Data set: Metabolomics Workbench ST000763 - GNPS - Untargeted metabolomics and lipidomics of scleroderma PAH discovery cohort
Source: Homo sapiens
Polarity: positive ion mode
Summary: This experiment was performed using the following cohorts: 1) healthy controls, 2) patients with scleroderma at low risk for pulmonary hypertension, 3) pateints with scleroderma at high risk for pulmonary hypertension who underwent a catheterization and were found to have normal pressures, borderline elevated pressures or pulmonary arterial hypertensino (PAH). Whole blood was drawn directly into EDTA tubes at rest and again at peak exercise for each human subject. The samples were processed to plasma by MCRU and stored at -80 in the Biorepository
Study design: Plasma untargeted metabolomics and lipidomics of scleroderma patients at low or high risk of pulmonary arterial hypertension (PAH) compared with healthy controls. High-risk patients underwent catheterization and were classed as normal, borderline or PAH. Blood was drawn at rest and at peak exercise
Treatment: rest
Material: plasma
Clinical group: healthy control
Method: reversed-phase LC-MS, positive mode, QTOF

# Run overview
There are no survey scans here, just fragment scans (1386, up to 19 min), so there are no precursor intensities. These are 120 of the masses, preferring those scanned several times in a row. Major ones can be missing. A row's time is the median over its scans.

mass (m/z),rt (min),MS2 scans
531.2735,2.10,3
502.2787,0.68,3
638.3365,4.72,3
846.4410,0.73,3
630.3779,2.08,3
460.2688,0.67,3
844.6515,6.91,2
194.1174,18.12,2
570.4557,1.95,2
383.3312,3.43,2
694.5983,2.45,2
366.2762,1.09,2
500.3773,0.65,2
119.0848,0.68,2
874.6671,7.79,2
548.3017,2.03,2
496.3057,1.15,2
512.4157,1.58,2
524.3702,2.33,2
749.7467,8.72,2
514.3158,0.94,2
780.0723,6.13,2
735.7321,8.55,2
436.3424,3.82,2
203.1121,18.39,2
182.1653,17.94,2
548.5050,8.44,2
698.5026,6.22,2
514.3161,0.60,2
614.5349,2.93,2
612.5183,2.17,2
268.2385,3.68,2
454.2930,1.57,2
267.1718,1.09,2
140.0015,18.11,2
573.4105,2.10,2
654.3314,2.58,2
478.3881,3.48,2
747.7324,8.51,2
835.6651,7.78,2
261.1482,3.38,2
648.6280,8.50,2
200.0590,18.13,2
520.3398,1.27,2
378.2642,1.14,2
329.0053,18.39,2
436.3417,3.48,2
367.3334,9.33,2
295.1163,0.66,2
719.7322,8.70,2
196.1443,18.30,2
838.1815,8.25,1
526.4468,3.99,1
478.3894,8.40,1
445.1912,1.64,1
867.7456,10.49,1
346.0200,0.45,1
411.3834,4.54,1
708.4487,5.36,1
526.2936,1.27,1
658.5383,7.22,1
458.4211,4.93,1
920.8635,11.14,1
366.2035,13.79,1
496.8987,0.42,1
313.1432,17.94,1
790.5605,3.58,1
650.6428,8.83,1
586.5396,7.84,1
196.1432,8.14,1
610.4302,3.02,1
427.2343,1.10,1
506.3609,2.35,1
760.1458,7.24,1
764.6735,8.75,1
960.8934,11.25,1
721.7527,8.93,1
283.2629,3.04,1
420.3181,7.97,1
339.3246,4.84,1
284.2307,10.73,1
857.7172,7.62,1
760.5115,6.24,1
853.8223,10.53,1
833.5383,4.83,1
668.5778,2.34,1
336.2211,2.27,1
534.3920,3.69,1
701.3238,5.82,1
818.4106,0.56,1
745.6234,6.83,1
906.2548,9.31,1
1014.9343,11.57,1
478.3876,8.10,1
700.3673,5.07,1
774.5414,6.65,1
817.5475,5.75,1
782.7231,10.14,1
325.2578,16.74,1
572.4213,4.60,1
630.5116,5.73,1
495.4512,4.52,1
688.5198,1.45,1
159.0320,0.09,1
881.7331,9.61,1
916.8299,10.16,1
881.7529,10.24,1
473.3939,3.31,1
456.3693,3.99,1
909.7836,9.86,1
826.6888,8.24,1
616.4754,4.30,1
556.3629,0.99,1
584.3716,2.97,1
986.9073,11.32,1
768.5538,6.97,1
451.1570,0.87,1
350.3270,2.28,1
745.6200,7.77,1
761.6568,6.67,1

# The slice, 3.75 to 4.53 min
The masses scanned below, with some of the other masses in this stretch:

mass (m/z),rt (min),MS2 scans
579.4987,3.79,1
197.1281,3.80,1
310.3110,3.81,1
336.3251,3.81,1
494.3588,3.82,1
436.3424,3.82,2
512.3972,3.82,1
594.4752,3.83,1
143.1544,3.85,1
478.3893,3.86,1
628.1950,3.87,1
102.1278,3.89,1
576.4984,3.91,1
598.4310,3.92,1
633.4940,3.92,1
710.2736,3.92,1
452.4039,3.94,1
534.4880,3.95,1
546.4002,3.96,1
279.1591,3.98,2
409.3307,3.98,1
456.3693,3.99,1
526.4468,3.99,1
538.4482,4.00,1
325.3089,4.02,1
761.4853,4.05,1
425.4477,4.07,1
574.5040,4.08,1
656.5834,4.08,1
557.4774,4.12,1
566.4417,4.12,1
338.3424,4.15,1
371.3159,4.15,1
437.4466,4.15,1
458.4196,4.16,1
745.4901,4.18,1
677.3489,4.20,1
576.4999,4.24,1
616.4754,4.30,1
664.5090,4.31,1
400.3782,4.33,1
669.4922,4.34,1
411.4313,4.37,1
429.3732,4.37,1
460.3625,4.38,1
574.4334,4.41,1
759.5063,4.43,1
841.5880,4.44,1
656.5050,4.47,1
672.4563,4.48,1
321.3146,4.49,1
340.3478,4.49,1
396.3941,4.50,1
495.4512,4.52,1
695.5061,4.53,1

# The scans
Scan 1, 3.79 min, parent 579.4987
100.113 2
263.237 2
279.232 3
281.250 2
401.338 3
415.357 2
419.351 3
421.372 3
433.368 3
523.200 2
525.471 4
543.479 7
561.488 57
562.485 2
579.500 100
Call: Tentative composition C36H67O5+. A better scan would help confirm this. (p = 0.90).
Candidates for C36H66O5 [M+H]+, with the chance of each: 8% CCCCCCC(O)CC=CCCCCCCCC(=O)OC(=O)CCCCCCCC=CCC(O)CCCCCC; 92% not listed
Fragment ions: 279.232 C18H31O2+; 419.351 C27H47O3+; 433.368 C28H49O3+; 543.479 C36H63O3+; 561.488 C36H65O4+; 579.500 precursor

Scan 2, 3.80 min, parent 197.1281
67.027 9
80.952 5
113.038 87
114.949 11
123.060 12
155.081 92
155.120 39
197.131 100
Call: Precursor loses C3H6 to 155.081. No confident formula. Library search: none.

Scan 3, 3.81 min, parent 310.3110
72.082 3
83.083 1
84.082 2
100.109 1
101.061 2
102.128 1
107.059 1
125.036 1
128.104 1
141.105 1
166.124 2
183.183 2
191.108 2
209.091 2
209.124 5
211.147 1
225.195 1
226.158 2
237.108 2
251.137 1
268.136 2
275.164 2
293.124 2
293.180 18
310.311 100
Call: Tentative composition C20H40NO+. May be an in-source fragment.

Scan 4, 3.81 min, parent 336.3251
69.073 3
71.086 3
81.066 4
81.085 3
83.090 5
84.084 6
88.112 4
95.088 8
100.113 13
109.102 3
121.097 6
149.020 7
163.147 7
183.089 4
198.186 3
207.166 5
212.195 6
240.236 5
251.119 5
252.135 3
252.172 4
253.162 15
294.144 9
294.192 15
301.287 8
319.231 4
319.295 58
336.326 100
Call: The ion is C22H42NO+. A better scan would help confirm this.

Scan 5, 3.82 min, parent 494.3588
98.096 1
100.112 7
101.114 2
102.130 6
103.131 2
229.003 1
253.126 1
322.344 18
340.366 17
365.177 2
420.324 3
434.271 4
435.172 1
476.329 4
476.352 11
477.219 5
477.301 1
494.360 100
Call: Tentative composition C25H53NO6P+.

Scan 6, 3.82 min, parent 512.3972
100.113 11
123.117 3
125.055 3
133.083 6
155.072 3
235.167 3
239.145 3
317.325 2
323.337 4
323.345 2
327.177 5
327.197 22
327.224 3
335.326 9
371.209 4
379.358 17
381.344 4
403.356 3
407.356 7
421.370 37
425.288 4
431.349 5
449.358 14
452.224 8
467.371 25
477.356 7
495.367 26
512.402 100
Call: Small ions: 123.117 C9H15+, 100.113 C6H14N+. No confident formula. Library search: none.

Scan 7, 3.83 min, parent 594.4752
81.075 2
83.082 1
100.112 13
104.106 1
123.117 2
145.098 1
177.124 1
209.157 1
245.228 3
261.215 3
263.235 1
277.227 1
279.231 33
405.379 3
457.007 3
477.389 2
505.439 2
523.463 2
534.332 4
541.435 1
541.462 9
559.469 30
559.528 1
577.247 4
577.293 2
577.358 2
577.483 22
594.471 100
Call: Small ions: 123.117 C9H15+, 100.112 C6H14N+. No confident formula. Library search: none.

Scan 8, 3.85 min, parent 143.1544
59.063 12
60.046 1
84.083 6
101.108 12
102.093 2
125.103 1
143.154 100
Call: Likely formula C8H18N2 ([M+H]+, ion C8H19N2+).

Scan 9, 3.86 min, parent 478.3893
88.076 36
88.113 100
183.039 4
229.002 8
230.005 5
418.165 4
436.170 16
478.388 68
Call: Tentative composition C29H52NO4+. (p = 0.84). Likely class: Steroids and steroid derivatives. A better scan would help confirm this.
Fragment ions: 88.076 C4H10NO+; 88.113 C5H14N+; 478.388 precursor

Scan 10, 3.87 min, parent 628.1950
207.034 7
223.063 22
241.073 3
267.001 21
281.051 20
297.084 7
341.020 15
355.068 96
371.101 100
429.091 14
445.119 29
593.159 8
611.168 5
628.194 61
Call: Ranked ion formulas (unconfirmed): C30H34N3O10S+ 0.10. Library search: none.

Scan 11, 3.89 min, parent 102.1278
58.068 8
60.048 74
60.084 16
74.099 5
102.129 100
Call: Tentative composition C6H16N+.

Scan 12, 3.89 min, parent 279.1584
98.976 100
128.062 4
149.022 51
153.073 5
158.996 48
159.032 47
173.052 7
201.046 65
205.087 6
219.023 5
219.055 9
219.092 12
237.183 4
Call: Tentative composition C16H23O4+. May be an in-source fragment. Some main peaks are unassigned, so the spectrum may be mixed.

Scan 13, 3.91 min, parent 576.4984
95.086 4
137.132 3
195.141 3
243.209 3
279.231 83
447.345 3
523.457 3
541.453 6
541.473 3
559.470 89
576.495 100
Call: Ranked ion formulas (unconfirmed): C36H66NO4+ 0.92. The first would be C36H62O4 as [M+NH4]+. If C36H66NO4+: fragment formulas: 559.470 C36H63O4+, 279.231 C18H31O2+, 95.086 C7H11+. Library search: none.

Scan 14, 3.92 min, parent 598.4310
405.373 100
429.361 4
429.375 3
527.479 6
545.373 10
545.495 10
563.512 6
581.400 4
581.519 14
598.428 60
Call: Likely formula C33H56O8 ([M+NH4]+, ion C33H60NO8+). (p = 0.87).
Candidates for C33H56O8 [M+NH4]+, with the chance of each: 21% CCCCCCCCCCCCCCCCCCCCCc1cc(O)cc(OC2OC(C(=O)O)C(O)C(O)C2O)c1 (in silico); 79% not listed
Fragment ions: 405.373 C27H49O2+; 598.428 precursor

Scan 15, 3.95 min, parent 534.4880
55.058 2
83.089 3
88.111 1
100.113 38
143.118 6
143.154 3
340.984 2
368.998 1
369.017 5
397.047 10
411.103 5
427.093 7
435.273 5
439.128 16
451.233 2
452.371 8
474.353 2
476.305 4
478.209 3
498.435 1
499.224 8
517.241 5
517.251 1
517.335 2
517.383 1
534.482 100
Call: Small ions: 143.154 C8H19N2+, 143.118 C7H15N2O+, 100.113 C6H14N+. No confident formula. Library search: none.

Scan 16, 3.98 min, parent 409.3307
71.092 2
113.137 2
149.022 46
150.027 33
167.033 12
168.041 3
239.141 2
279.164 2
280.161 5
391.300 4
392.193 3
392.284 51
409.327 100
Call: Tentative composition C23H46NaO4+. This ion alone may not settle the call.

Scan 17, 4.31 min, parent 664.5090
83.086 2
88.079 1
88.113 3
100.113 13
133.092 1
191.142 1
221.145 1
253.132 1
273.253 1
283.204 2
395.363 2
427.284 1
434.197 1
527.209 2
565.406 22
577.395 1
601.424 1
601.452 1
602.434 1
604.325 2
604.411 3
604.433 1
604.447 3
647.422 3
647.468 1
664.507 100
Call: Small ions: 100.113 C6H14N+, 88.113 C5H14N+, 83.086 C6H11+. No confident formula. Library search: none.

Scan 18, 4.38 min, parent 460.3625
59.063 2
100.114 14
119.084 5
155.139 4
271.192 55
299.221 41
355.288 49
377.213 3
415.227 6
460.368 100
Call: Ranked ion formulas (unconfirmed): C25H50NO6+ 0.35. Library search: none.

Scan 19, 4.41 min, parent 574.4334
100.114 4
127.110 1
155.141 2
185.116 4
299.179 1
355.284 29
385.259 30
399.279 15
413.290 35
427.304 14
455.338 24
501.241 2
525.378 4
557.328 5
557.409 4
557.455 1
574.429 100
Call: Likely formula C31H56O8 ([M+NH4]+, ion C31H60NO8+). (p = 0.95). Likely class: Glycerolipids.
Candidates for C31H56O8 [M+NH4]+, with the chance of each: 5% CCCCCCCCCC(=O)OCC(COC(=O)CCCCCCC)OC(=O)CCCCCCCC(=O)OC (in silico); 4% CCCCCCCCCC(=O)OC(COC(=O)CCCCCCC)COC(=O)CCCCCCCC(=O)OC (in silico); 4% CCCCCCCCCC(=O)OCC(COC(=O)CCCCCCCC(=O)OC)OC(=O)CCCCCCC (in silico); 87% not listed
Fragment ions: 355.284 C21H39O4+; 385.259 C21H37O6+; 413.290 C23H41O6+; 427.304 C24H43O6+; 455.338 C26H47O6+; 525.378 C30H53O7+; 557.409 C31H57O8+; 574.429 precursor

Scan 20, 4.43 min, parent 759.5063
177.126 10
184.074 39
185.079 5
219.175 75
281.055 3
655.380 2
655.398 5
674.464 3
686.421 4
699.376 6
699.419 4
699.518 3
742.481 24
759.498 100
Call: Precursor loses NH3 to 742.481. Ranked ion formulas (unconfirmed): C45H67N4O6+ 0.11. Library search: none.

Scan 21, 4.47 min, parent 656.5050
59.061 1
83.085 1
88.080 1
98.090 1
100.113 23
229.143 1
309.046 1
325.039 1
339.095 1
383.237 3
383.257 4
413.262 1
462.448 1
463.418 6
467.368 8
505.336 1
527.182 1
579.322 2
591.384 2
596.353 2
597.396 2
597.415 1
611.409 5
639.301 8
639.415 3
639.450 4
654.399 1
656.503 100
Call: Small ions: 100.113 C6H14N+, 59.061 C2H7N2+. No confident formula. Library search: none.

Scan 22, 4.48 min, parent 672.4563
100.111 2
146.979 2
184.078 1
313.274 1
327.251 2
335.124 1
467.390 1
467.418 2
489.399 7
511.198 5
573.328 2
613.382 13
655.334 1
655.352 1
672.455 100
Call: Tentative composition C34H68NNaO8P+. This ion alone may not settle the call.

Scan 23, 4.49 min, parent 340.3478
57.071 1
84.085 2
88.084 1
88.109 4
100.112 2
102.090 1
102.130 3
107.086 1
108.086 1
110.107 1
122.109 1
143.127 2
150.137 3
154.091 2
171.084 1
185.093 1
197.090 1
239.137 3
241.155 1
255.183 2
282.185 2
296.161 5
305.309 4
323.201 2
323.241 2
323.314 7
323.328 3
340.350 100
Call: Small ions: 107.086 C8H11+, 100.112 C6H14N+. No confident formula. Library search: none.

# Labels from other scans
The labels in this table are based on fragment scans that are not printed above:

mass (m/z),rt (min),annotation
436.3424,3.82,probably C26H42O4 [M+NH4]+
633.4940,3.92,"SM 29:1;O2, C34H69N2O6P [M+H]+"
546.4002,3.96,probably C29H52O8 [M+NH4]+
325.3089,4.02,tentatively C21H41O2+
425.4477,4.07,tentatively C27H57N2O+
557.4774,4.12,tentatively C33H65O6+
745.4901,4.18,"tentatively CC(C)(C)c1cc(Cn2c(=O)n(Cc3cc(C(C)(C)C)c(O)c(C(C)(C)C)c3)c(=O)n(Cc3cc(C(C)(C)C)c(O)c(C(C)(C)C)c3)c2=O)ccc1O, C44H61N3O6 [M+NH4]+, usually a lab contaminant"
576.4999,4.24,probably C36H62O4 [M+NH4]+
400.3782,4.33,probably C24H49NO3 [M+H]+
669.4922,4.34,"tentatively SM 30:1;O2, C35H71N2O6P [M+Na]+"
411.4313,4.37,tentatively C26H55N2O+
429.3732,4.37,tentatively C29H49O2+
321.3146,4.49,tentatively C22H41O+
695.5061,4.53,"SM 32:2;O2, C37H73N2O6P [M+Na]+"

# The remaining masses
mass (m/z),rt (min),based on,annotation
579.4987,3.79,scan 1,tentatively C36H67O5+
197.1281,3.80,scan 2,not assigned
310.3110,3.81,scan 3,tentatively C20H40NO+
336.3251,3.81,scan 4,probably C22H42NO+
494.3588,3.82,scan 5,tentatively C25H53NO6P+
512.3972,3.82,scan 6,not assigned
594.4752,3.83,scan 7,not assigned
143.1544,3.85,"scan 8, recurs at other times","probably C8H18N2 [M+H]+ (perhaps background, or a peak's tail)"
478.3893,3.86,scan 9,tentatively C29H52NO4+
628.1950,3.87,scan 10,not assigned
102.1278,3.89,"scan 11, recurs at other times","tentatively C6H16N+ (perhaps background, or a peak's tail)"
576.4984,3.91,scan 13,not assigned
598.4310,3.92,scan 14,probably C33H56O8 [M+NH4]+
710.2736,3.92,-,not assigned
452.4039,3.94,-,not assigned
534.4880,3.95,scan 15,not assigned
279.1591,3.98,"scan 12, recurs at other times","tentatively C16H23O4+ (the spectrum may be mixed) (perhaps background, or a peak's tail)"
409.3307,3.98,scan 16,tentatively C23H46NaO4+
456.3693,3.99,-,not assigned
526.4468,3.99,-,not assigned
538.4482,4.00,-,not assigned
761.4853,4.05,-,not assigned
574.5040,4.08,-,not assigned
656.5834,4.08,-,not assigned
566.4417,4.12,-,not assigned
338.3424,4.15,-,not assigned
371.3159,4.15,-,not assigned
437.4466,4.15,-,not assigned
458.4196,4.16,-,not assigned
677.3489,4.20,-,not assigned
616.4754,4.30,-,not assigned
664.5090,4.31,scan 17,not assigned
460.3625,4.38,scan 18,not assigned
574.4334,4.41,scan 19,probably C31H56O8 [M+NH4]+
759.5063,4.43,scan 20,not assigned
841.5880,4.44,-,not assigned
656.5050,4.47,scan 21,not assigned
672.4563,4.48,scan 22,tentatively C34H68NNaO8P+
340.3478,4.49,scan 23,not assigned
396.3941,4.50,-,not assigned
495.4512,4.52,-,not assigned